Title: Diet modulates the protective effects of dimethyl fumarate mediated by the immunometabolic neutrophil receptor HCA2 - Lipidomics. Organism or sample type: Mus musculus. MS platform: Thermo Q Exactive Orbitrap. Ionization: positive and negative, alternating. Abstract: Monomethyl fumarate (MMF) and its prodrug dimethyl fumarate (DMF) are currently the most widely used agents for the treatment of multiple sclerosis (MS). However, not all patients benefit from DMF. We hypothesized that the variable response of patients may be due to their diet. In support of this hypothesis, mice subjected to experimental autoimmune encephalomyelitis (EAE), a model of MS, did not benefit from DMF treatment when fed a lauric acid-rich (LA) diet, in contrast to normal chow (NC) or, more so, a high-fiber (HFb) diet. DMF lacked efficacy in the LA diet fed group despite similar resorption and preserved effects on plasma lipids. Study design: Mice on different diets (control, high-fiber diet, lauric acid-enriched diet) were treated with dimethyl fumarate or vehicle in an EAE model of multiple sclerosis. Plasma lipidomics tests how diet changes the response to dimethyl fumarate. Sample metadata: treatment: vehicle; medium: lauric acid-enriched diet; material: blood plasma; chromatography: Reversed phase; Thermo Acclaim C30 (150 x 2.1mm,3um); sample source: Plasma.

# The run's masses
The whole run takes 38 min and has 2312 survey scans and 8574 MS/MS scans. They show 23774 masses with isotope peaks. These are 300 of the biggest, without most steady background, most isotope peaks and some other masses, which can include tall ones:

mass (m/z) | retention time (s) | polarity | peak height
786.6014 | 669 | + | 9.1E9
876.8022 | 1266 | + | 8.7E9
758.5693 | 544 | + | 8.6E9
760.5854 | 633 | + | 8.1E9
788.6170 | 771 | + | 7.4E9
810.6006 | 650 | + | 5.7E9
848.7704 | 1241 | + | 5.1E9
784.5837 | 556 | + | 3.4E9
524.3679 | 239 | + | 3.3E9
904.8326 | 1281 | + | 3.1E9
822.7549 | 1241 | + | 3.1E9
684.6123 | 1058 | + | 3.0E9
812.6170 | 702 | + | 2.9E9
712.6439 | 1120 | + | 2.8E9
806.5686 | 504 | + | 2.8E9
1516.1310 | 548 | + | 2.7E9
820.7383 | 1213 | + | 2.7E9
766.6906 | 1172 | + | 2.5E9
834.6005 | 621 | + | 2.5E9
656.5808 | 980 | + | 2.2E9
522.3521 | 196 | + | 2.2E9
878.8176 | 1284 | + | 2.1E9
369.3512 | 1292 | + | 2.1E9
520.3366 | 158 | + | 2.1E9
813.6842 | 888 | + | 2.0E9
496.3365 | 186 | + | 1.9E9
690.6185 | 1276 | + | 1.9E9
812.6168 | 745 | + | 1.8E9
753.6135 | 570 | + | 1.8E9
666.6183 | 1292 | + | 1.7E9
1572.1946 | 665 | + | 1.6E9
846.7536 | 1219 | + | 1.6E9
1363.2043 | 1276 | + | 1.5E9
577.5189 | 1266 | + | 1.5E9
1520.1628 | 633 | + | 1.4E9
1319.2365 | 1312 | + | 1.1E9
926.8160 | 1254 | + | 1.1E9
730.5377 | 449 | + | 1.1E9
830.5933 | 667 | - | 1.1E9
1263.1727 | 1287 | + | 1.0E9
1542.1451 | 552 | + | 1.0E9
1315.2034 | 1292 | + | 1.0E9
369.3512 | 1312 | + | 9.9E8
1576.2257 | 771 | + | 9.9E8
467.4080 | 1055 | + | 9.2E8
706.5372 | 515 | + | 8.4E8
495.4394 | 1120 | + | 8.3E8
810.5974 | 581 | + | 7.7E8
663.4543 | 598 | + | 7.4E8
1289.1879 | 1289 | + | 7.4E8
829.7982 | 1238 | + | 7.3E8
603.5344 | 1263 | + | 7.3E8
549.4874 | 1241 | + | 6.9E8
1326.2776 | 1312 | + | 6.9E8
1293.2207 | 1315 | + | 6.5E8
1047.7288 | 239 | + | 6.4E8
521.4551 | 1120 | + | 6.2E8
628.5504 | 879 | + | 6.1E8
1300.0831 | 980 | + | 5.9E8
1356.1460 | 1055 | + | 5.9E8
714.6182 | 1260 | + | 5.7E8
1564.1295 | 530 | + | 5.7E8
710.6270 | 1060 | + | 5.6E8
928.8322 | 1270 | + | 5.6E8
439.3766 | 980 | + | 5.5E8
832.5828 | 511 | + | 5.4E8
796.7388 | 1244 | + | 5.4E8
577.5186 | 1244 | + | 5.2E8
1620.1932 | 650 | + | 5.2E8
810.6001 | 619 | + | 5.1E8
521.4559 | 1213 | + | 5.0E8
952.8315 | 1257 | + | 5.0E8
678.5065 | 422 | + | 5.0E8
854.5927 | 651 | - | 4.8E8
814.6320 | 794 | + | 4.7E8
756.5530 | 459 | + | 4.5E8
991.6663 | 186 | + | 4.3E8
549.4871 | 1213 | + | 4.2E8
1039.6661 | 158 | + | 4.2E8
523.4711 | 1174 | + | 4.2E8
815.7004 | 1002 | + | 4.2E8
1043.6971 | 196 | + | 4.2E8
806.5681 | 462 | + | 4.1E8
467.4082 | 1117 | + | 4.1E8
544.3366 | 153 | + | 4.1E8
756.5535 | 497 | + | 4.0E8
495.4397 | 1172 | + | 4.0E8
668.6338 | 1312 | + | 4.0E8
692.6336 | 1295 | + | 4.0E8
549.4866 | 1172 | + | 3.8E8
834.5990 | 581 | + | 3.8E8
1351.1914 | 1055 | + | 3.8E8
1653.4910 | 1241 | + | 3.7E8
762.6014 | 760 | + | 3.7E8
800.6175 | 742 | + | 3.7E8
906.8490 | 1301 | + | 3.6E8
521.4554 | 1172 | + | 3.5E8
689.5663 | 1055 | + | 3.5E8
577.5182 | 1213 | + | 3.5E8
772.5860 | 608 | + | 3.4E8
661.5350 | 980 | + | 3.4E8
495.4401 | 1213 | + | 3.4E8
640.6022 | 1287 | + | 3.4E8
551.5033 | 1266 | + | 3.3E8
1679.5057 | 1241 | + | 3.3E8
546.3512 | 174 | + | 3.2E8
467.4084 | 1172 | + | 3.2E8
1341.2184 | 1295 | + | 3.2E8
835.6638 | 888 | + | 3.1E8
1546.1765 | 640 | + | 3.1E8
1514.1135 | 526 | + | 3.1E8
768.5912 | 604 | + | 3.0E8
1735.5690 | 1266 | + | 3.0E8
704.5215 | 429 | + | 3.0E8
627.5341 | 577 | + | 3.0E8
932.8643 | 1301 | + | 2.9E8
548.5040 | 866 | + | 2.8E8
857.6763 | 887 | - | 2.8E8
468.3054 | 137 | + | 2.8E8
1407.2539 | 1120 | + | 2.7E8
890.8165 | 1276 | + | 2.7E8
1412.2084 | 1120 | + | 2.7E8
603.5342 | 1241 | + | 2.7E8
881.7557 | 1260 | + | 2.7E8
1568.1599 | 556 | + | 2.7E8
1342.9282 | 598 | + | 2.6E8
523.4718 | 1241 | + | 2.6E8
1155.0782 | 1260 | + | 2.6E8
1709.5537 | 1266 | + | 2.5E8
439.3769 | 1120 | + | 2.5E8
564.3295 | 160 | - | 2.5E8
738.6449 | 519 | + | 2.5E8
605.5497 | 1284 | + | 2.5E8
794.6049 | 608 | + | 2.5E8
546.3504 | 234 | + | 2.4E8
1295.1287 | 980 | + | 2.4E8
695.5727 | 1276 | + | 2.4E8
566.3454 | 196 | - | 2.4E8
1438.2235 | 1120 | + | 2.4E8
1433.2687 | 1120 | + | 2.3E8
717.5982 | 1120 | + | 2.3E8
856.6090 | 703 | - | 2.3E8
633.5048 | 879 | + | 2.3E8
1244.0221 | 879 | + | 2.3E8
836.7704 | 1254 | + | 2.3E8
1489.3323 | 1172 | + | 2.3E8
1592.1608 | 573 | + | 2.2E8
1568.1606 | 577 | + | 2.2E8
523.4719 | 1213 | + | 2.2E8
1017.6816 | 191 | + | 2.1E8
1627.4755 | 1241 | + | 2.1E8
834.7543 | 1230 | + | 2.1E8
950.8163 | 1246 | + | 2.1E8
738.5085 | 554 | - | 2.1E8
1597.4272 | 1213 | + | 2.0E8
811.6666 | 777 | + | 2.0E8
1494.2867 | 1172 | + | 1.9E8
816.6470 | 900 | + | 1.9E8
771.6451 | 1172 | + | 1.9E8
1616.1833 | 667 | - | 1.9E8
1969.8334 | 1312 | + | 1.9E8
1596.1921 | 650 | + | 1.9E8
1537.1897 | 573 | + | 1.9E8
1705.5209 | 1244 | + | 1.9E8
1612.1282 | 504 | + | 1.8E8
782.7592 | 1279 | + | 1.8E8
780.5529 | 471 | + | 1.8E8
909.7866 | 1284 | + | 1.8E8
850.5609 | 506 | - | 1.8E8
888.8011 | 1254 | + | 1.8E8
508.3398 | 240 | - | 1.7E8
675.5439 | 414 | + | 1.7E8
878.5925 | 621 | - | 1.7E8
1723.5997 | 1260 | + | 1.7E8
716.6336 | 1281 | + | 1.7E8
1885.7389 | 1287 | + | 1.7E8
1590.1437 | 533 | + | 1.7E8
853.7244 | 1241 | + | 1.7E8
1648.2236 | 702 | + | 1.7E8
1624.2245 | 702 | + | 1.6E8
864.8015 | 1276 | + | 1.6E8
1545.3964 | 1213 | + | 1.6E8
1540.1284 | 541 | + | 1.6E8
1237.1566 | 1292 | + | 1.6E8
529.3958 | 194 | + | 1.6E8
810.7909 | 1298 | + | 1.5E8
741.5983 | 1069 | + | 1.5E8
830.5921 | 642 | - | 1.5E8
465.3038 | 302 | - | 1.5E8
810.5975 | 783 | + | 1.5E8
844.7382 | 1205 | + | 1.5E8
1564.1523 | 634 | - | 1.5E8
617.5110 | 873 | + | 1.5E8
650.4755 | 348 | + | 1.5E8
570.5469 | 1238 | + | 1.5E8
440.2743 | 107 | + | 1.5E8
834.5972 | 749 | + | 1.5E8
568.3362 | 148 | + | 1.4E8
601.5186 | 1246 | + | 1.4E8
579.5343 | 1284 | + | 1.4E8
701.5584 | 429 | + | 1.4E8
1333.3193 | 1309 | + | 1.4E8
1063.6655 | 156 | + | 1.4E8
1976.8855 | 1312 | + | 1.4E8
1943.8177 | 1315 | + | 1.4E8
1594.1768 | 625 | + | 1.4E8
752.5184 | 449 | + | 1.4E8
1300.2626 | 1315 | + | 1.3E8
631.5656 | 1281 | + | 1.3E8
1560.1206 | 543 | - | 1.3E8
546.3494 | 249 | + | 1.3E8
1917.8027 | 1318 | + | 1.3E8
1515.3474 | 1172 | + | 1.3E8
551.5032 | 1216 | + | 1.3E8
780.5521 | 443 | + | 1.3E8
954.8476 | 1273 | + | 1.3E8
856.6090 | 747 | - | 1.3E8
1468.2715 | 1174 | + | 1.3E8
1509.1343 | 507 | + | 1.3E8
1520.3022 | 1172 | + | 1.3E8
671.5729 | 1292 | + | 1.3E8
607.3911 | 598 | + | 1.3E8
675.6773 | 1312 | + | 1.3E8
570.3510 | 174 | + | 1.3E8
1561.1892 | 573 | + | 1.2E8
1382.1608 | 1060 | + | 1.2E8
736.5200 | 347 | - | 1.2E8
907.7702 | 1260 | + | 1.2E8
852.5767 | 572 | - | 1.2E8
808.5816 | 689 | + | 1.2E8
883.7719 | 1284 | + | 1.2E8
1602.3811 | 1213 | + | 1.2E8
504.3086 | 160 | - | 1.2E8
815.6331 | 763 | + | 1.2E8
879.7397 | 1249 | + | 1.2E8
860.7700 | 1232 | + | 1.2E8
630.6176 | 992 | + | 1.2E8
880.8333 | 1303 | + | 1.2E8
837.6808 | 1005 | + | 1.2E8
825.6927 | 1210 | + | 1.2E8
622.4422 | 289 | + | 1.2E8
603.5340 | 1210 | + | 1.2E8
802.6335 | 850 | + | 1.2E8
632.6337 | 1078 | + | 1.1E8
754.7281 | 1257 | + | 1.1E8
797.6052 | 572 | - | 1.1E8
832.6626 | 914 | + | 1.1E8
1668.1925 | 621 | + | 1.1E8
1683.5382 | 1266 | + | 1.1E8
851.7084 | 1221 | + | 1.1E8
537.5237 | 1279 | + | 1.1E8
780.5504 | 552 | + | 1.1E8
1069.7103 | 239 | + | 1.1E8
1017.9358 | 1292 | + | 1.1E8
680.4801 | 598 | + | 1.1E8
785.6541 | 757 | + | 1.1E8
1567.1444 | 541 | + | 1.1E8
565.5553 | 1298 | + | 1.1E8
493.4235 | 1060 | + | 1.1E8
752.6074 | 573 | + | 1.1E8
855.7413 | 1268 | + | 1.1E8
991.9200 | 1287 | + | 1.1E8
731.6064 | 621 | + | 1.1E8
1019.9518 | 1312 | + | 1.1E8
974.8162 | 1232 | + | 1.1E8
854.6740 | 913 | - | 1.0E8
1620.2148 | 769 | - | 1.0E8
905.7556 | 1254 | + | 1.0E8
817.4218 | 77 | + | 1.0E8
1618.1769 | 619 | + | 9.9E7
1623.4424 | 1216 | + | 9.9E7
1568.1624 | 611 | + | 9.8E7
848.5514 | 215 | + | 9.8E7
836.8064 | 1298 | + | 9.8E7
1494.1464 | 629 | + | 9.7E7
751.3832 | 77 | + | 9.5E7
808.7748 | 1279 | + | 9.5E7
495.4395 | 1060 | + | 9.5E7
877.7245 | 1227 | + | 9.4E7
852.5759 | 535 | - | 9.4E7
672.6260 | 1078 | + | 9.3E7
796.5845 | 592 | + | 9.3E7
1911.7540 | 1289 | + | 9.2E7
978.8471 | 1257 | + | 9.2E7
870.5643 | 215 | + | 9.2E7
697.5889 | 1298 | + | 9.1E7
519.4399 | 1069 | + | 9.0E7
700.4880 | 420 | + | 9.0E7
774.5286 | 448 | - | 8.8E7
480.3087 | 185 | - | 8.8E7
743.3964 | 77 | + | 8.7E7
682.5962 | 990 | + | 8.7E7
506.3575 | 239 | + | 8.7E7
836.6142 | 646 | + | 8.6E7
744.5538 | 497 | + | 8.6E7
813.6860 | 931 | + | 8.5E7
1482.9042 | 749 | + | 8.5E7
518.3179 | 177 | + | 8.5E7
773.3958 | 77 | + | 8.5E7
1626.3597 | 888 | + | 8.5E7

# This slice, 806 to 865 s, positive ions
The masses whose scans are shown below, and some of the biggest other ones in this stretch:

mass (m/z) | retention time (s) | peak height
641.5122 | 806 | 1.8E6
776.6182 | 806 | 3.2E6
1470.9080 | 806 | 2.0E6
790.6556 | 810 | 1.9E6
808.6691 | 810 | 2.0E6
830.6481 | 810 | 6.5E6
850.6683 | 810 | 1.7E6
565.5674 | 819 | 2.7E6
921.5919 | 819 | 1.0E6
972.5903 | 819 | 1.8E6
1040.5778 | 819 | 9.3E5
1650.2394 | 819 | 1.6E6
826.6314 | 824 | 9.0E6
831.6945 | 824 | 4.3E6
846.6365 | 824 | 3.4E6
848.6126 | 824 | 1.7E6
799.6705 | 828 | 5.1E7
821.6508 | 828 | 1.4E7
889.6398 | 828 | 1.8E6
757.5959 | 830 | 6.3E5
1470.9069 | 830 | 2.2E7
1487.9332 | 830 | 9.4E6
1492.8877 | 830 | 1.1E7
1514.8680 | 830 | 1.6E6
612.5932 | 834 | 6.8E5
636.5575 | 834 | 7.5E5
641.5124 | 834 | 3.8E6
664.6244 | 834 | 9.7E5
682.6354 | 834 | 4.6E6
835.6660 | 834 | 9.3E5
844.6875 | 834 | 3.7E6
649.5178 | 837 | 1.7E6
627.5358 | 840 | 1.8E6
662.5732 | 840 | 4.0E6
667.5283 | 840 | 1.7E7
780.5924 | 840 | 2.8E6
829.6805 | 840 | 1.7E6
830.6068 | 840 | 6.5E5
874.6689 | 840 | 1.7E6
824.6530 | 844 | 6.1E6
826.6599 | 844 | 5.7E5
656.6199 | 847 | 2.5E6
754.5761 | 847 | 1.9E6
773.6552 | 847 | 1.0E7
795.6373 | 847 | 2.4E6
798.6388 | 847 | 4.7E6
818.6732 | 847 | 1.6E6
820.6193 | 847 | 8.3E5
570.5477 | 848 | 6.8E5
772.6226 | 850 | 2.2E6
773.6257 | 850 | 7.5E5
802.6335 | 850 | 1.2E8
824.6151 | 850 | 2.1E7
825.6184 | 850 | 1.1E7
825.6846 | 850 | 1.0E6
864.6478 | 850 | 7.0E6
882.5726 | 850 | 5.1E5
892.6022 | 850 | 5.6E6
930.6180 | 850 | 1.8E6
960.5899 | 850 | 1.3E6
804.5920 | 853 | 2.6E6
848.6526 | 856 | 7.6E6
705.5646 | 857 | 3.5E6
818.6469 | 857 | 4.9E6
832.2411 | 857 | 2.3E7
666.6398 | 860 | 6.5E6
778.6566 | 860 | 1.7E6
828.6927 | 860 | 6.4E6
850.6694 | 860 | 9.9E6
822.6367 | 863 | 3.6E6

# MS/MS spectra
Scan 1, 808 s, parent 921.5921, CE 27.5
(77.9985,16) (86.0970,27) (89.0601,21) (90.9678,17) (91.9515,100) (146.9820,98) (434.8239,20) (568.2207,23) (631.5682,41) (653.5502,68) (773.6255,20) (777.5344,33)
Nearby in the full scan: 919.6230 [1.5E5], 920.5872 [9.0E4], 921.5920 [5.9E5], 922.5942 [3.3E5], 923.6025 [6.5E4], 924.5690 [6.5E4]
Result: Fragments with one fitting formula: 89.0601 C4H9O2+, 86.0970 C5H12N+. Commonly read as 89.0601 (polyethylene glycol unit), 86.0970 (leucine or isoleucine immonium), though other structures fit.

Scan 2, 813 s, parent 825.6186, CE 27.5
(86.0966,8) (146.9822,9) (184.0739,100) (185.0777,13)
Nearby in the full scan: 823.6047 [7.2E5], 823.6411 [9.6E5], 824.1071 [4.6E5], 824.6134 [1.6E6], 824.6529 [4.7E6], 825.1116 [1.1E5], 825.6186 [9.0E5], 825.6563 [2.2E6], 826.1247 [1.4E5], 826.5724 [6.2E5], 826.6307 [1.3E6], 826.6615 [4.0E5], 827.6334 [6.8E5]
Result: Tentative composition C47H87NO8P+. The spectrum may be mixed.

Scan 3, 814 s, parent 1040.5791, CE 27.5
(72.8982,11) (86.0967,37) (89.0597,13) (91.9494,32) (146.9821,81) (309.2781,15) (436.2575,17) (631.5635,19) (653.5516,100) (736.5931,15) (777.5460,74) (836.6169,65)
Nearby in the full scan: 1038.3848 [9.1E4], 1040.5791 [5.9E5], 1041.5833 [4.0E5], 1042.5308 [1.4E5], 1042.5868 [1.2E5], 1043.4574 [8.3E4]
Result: Fragments with one fitting formula: 89.0597 C4H9O2+, 86.0967 C5H12N+. Commonly read as 86.0967 (leucine or isoleucine immonium), though other structures fit.

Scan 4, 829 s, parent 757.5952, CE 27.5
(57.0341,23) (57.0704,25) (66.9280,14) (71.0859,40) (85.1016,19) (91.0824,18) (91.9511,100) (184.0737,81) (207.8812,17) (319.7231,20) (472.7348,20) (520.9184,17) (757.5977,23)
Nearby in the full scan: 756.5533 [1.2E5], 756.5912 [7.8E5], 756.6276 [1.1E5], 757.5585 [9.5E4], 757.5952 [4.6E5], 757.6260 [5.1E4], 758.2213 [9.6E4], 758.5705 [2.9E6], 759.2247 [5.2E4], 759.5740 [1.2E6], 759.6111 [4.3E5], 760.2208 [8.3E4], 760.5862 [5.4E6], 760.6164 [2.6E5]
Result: The ion is C43H83NO7P+. The selected precursor is its M+1 isotope peak.

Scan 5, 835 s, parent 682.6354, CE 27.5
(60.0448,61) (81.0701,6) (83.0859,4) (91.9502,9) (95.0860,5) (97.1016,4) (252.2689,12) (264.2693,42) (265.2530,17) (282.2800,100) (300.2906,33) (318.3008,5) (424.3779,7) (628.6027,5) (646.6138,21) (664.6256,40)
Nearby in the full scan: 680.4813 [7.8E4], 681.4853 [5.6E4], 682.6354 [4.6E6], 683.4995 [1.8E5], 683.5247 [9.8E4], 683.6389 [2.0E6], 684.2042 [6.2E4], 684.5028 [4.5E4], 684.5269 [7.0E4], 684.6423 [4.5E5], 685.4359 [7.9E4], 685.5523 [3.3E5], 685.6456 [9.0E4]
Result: Tentatively the lipid Cer 42:1;O4 (C42H83NO5, [M+H]+). Confidence 0.51.
Peak assignments: 664.6256 C42H82NO4+; 646.6138 C42H80NO3+; 628.6027 C42H78NO2+; 424.3779 C26H50NO3+; 318.3008 C18H40NO3+; 300.2906 C18H38NO2+; 282.2800 C18H36NO+; 265.2530 C18H33O+; 264.2693 C18H34N+; 252.2689 C17H34N+; 97.1016 C7H13+; 95.0860 C7H11+; 83.0859 C6H11+; 81.0701 C6H9+; 60.0448 C2H6NO+

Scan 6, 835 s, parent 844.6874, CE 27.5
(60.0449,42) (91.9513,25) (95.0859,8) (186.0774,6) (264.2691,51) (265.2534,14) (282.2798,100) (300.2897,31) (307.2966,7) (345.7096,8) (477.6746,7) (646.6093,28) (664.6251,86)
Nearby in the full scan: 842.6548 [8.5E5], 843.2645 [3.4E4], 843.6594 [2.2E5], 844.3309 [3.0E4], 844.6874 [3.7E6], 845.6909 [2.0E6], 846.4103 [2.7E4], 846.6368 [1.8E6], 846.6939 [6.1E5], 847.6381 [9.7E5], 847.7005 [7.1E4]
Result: Likely formula C48H93NO10 ([M+H]+, ion C48H94NO10+). Confidence 0.97. Likely class: Sphingolipids.
Peak assignments: 664.6251 C42H82NO4+; 300.2897 C18H38NO2+; 282.2798 C18H36NO+; 265.2534 C18H33O+; 264.2691 C18H34N+; 186.0774 C8H12NO4+; 95.0859 C7H11+; 60.0449 C2H6NO+

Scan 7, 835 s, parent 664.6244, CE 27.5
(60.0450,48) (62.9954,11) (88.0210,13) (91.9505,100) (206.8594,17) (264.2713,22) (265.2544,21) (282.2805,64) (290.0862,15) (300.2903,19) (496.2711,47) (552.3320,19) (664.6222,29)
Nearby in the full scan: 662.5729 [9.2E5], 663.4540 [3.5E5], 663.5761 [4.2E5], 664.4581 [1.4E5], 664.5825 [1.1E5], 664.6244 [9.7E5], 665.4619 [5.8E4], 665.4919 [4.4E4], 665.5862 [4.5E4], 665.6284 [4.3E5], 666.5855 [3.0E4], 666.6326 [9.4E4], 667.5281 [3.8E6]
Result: Elutes with scan 5, and the two masses fit one molecule, C42H83NO5, as [M+H]+ there and [M+H-H2O]+ here. The ion is then C42H82NO4+.

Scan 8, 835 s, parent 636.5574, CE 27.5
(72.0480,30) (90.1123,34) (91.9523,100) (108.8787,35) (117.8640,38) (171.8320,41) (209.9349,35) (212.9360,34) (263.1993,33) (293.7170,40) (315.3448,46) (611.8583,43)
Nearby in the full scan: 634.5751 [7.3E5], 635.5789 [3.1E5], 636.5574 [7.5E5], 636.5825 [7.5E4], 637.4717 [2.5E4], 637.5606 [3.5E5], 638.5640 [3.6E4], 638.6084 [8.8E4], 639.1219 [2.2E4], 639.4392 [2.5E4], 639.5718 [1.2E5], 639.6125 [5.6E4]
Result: Reads as inorganic or metal-containing ion. Confidence 0.65.

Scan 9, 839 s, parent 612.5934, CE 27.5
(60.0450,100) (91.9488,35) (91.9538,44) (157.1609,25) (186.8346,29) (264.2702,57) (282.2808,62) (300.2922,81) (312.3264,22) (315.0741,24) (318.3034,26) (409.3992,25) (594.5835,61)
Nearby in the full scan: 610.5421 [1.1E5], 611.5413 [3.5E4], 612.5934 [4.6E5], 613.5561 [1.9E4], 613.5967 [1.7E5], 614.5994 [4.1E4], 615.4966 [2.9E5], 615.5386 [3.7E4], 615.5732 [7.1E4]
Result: Tentative composition C38H78NO4+. The call may need more than this one scan. Confidence 0.80.
Peak assignments: 594.5835 C38H76NO3+; 318.3034 C18H40NO3+; 312.3264 C20H42NO+; 300.2922 C18H38NO2+; 282.2808 C18H36NO+; 264.2702 C18H34N+; 60.0450 C2H6NO+

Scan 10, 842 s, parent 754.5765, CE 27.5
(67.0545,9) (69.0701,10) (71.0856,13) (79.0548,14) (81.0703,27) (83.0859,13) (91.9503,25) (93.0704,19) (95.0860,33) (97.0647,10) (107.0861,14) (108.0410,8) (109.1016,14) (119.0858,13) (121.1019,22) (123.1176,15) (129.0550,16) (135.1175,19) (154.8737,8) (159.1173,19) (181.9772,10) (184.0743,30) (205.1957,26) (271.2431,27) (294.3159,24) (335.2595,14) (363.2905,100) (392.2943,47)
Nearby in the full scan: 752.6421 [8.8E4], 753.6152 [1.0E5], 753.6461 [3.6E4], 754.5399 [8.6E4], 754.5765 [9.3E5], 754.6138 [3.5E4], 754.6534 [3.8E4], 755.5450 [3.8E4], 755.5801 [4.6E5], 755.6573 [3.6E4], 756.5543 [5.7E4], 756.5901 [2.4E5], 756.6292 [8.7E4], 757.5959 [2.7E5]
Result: The ion is C43H81NO7P+. Confidence 1.00.
Peak assignments: 363.2905 C23H39O3+; 335.2595 C21H35O3+; 294.3159 C20H40N+; 271.2431 C20H31+; 205.1957 C15H25+; 184.0743 C5H15NO4P+; 159.1173 C12H15+; 135.1175 C10H15+; 129.0550 C6H9O3+; 123.1176 C9H15+; 121.1019 C9H13+; 119.0858 C9H11+; 109.1016 C8H13+; 107.0861 C8H11+; 97.0647 C6H9O+; 95.0860 C7H11+; 93.0704 C7H9+; 83.0859 C6H11+; 81.0703 C6H9+; 79.0548 C6H7+; 71.0856 C5H11+; 69.0701 C5H9+; 67.0545 C5H7+

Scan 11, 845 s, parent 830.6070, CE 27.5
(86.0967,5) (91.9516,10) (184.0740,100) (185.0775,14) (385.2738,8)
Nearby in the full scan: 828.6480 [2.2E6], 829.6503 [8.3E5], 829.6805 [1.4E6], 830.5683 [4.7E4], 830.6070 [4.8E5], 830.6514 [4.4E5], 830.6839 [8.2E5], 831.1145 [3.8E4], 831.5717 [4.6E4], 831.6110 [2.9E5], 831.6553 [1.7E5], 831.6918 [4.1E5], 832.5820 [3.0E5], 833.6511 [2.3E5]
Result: Tentative composition C49H85NO7P+. The spectrum may be mixed.
Peak assignments: 184.0740 C5H15NO4P+; 86.0967 C5H12N+

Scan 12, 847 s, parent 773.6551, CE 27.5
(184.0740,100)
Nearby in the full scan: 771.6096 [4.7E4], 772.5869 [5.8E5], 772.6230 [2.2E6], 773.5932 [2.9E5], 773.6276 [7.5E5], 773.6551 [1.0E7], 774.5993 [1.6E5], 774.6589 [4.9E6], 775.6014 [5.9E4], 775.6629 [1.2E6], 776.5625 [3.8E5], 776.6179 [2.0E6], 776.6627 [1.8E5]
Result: [M+H]+ of SM 39:1;O2, C44H89N2O6P. Confidence 0.97.
Peak assignments: 184.0740 C5H15NO4P+

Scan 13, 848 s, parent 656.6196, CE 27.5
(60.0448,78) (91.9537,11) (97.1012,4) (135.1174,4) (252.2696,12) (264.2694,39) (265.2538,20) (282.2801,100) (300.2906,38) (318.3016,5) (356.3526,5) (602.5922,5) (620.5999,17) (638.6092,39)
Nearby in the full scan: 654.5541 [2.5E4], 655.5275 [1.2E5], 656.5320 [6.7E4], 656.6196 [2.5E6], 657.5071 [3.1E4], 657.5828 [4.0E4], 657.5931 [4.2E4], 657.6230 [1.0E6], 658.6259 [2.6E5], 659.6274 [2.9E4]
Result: Tentatively the lipid Cer 40:0;O4 (C40H81NO5, [M+H]+). Confidence 0.53.
Peak assignments: 638.6092 C40H80NO4+; 620.5999 C40H78NO3+; 602.5922 C40H76NO2+; 356.3526 C22H46NO2+; 318.3016 C18H40NO3+; 300.2906 C18H38NO2+; 282.2801 C18H36NO+; 265.2538 C18H33O+; 264.2694 C18H34N+; 252.2696 C17H34N+; 135.1174 C10H15+; 97.1012 C7H13+; 60.0448 C2H6NO+

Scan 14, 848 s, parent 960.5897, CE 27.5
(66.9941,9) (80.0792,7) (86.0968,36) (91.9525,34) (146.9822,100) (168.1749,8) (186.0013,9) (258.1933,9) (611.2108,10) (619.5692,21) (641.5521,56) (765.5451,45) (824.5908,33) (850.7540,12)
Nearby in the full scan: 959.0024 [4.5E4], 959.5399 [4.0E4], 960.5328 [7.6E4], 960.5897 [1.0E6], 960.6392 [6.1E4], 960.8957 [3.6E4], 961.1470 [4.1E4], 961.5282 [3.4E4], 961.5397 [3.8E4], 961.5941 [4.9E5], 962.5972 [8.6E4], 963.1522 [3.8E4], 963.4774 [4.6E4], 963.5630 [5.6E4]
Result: Fragments with one fitting formula: 168.1749 C11H22N+, 86.0968 C5H12N+. Commonly read as 86.0968 (leucine or isoleucine immonium), though other structures fit.

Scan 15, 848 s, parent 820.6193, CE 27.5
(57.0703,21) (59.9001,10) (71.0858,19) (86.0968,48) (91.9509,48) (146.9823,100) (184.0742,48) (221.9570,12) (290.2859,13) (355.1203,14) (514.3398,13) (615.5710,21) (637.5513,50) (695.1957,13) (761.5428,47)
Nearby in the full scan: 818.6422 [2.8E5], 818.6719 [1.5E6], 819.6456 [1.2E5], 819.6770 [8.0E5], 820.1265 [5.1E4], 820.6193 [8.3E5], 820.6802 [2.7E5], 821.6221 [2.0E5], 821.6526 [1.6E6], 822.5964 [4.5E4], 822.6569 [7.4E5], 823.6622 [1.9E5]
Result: [M+Na]+ of PC O-38:3, C46H88NO7P. Another ion of the same compound would help confirm this. Confidence 0.93.
Peak assignments: 761.5428 C43H79NaO7P+; 290.2859 C20H36N+; 146.9823 C2H5NaO4P+; 86.0968 C5H12N+; 71.0858 C5H11+; 57.0703 C4H9+

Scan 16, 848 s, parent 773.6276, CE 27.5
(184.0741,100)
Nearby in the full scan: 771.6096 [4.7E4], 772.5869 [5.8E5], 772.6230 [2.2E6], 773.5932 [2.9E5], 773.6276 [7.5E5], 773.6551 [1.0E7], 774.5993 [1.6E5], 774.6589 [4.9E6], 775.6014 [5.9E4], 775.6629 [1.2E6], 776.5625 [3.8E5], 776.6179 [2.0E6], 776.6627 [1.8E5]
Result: Probably PC O-36:2, C44H86NO7P, as [M+H]+. The selected precursor is its M+1 isotope peak. Confidence 0.87. The spectrum may be mixed.

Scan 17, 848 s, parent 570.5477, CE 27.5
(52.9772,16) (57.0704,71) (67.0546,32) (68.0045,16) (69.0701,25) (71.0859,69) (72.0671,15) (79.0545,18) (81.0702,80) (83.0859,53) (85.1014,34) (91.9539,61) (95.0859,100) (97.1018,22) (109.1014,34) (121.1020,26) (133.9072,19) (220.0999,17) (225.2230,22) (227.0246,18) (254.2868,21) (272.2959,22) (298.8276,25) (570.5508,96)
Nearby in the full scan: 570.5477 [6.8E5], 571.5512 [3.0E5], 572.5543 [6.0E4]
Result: Formula candidates: C35H72NO4+ 0.46. Fragments with one fitting formula: 121.1020 C9H13+, 109.1014 C8H13+, 97.1018 C7H13+, 95.0859 C7H11+, 85.1014 C6H13+, 83.0859 C6H11+, 81.0702 C6H9+, 79.0545 C6H7+, 71.0859 C5H11+, 69.0701 C5H9+, 67.0546 C5H7+, 57.0704 C4H9+.

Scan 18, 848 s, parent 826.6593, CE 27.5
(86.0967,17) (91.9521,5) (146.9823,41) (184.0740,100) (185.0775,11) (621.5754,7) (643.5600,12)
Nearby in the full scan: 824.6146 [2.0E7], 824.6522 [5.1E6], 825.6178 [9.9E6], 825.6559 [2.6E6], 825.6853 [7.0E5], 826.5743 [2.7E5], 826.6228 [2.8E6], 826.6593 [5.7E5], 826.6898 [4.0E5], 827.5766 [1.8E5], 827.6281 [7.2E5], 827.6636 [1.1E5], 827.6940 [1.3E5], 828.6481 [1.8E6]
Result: Likely formula C48H92NO7P ([M+H]+, ion C48H93NO7P+). Confidence 0.82. The spectrum may be mixed.
Peak assignments: 184.0740 C5H15NO4P+; 86.0967 C5H12N+

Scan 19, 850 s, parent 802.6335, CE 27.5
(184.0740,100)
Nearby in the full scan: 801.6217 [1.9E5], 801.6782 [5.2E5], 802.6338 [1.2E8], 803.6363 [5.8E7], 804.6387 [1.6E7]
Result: [M+H]+ of PC 37:1, C45H88NO8P. Confidence 1.00.
Peak assignments: 184.0740 C5H15NO4P+

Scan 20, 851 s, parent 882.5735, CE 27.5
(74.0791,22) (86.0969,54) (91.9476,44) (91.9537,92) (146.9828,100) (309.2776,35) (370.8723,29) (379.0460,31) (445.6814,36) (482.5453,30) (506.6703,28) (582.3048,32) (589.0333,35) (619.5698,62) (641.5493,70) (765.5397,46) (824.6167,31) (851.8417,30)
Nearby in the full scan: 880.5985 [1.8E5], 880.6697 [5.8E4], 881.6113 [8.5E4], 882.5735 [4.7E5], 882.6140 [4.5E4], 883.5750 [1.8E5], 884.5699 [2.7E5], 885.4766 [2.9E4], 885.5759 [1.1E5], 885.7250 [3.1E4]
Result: Tentative composition C48H87KNNaO7P+. Another ion of the same compound would help confirm this.

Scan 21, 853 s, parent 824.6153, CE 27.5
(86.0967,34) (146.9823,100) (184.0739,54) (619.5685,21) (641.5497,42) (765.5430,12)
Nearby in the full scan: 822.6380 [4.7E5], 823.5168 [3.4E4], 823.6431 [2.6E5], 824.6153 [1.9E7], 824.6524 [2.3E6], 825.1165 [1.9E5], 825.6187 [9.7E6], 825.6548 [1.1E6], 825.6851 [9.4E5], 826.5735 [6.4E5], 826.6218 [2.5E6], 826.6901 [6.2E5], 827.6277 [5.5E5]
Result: Elutes with scan 19, and the two masses fit one molecule, C45H88NO8P, as [M+H]+ there and [M+Na]+ here. That would make the ion C45H88NNaO8P+.
Peak assignments: 765.5430 C42H79NaO8P+; 146.9823 C2H5NaO4P+; 86.0967 C5H12N+

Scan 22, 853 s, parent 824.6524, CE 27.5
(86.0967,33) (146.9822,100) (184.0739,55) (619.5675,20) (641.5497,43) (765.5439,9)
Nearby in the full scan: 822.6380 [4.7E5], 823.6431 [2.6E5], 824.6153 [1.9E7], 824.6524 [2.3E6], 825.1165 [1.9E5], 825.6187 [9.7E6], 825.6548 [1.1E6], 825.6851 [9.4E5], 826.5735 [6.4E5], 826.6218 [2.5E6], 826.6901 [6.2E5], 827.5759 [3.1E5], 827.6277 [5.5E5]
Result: The ion is C48H91NO7P+. This scan alone may not settle the call. Confidence 0.91. The spectrum may be mixed.
Peak assignments: 641.5497 C42H73O4+; 619.5675 C40H75O4+; 184.0739 C5H15NO4P+; 86.0967 C5H12N+

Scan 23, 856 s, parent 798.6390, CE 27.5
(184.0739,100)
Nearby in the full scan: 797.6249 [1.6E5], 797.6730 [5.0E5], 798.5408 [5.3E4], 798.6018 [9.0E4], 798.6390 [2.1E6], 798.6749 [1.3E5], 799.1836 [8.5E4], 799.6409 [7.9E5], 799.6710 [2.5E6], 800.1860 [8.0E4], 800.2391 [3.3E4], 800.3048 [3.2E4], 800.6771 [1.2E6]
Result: Comes out with scan 15, and the two masses fit one molecule, C46H88NO7P, as [M+Na]+ there and [M+H]+ here. [M+H]+ of PC O-38:3, C46H88NO7P (rule-based lipid annotation).
Peak assignments: 184.0739 C5H15NO4P+

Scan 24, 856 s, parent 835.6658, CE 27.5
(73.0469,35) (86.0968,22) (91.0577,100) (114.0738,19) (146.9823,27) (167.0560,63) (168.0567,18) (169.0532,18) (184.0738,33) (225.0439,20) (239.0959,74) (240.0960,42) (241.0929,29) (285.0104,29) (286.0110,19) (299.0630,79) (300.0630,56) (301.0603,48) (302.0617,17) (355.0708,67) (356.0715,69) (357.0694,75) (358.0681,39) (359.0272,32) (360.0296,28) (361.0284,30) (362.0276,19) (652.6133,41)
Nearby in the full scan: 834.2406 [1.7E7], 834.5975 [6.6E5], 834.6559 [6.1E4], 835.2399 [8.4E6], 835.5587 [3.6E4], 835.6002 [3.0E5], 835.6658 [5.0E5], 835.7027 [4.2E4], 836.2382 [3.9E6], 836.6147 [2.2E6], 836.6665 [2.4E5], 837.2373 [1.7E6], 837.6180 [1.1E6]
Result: The ion is C47H93N2NaO6P+. Another ion of the same compound would help confirm this. The spectrum may be mixed.

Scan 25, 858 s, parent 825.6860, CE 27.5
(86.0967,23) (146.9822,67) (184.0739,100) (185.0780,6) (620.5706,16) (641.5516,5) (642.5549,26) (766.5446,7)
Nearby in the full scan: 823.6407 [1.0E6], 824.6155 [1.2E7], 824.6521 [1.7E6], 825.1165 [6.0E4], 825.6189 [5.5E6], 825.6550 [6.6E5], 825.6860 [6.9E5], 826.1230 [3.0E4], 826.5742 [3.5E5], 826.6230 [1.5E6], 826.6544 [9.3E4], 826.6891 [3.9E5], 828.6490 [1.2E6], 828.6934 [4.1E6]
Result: Tentatively the lipid SM 43:3;O2 (C48H93N2O6P, [M+H]+). Confidence 0.62. The spectrum may be mixed.
Peak assignments: 184.0739 C5H15NO4P+; 86.0967 C5H12N+

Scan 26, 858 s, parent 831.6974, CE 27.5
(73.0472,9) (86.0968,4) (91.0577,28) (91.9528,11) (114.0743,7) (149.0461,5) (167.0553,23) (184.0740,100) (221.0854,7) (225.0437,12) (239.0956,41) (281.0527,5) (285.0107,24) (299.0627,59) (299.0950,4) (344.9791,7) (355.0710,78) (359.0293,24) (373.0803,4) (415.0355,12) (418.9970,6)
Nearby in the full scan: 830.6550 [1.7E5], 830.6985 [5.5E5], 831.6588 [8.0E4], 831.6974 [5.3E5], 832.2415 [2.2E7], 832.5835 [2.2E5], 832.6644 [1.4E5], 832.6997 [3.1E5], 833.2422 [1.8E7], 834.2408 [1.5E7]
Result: Reads as siloxane background ion. Confidence 0.95.

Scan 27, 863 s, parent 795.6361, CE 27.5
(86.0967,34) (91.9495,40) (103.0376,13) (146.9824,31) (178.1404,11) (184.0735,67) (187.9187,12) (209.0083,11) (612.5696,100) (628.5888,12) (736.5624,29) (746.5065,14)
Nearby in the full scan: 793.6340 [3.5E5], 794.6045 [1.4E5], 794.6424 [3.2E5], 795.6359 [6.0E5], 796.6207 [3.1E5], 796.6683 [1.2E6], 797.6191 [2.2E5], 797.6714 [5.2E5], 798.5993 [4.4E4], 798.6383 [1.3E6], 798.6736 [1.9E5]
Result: This mass peaks at the same time as that of scan 12, and the two masses fit one molecule, C44H89N2O6P, as [M+H]+ there and [M+Na]+ here. Probably SM 39:1;O2, C44H89N2O6P, as [M+Na]+. Confidence 0.79.
Peak assignments: 736.5624 C41H80NNaO6P+; 146.9824 C2H5NaO4P+; 86.0967 C5H12N+

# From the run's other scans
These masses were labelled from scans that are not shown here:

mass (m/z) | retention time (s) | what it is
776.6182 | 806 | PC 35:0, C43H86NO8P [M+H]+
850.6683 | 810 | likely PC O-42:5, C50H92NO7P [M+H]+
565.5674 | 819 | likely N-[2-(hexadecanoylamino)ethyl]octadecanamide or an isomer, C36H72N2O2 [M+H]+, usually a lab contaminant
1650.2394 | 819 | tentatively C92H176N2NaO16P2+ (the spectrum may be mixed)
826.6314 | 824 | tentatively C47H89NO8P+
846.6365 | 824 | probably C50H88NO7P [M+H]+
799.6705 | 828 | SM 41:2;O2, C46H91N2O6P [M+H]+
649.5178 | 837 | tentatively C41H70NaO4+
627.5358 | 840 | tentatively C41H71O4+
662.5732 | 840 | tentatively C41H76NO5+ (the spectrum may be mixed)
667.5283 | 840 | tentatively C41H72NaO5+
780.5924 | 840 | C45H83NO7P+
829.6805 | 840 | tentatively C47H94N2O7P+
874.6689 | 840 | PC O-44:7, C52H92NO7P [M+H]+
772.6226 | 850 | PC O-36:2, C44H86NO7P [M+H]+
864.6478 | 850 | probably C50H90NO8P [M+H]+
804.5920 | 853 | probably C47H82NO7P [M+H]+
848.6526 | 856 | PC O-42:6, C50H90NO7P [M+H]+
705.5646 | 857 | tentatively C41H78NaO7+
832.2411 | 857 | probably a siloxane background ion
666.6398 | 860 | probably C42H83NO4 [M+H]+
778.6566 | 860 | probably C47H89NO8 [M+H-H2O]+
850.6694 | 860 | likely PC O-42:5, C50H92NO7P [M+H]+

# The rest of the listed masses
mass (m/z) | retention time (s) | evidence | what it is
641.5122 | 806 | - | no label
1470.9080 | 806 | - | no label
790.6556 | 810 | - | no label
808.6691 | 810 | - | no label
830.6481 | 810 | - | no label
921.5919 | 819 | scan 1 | no label
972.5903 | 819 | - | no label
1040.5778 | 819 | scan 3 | no label
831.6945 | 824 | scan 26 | probably a siloxane background ion
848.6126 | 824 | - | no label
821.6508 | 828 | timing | probably [M+Na]+ of the molecule that gives 799.6705 (SM 41:2;O2)
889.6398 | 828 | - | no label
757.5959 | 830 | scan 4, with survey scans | probably an isotope peak of 756.5912
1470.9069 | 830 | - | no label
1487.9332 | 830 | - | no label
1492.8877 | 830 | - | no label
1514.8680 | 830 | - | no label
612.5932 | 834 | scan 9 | tentatively C38H78NO4+
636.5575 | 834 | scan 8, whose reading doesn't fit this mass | no label
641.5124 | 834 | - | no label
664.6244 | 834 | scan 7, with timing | probably [M+H-H2O]+ of the molecule that gives 682.6354 (tentatively Cer 42:1;O4)
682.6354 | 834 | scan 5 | tentatively Cer 42:1;O4, C42H83NO5 [M+H]+
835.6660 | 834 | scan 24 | probably C47H93N2NaO6P+ (the spectrum may be mixed)
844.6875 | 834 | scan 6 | probably C48H93NO10 [M+H]+
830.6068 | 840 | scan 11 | tentatively C49H85NO7P+ (the spectrum may be mixed)
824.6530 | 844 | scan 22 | probably C48H91NO7P+ (the spectrum may be mixed)
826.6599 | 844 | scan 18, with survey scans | probably an isotope peak of 824.6530, and not the ion that its scan alone suggests
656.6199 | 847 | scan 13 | tentatively Cer 40:0;O4, C40H81NO5 [M+H]+
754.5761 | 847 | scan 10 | C43H81NO7P+
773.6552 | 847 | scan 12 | SM 39:1;O2, C44H89N2O6P [M+H]+
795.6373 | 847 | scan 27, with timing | probably [M+Na]+ of the molecule that gives 773.6552 (SM 39:1;O2)
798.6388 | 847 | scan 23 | PC O-38:3, C46H88NO7P [M+H]+
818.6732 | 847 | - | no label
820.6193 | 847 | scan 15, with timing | probably [M+Na]+ of the molecule that gives 798.6388 (PC O-38:3)
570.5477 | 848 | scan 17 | no label
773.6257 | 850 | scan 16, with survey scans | probably an isotope peak of 772.6226
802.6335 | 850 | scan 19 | PC 37:1, C45H88NO8P [M+H]+
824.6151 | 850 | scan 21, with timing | probably [M+Na]+ of the molecule that gives 802.6335 (PC 37:1)
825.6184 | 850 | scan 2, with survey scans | probably an isotope peak of 824.6151
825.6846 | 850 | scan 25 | tentatively SM 43:3;O2, C48H93N2O6P [M+H]+ (the spectrum may be mixed)
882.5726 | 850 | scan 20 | tentatively C48H87KNNaO7P+
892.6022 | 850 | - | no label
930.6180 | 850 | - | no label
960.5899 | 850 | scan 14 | no label
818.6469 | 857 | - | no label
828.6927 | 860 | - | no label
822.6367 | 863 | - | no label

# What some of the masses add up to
- At 828 s, 2 masses probably come from one molecule, SM 41:2;O2 (C46H91N2O6P): 799.6705 [M+H]+ and 821.6508 [M+Na]+.
- At 834 s, 2 masses probably come from one molecule, tentatively Cer 42:1;O4 (C42H83NO5): 682.6354 [M+H]+ and 664.6244 [M+H-H2O]+.
- At 847 s, 2 masses probably come from one molecule, SM 39:1;O2 (C44H89N2O6P): 773.6552 [M+H]+ and 795.6373 [M+Na]+.
- At 847 s, 2 masses probably come from one molecule, PC O-38:3 (C46H88NO7P): 798.6388 [M+H]+ and 820.6193 [M+Na]+.
- At 850 s, 2 masses probably come from one molecule, PC 37:1 (C45H88NO8P): 802.6335 [M+H]+ and 824.6151 [M+Na]+.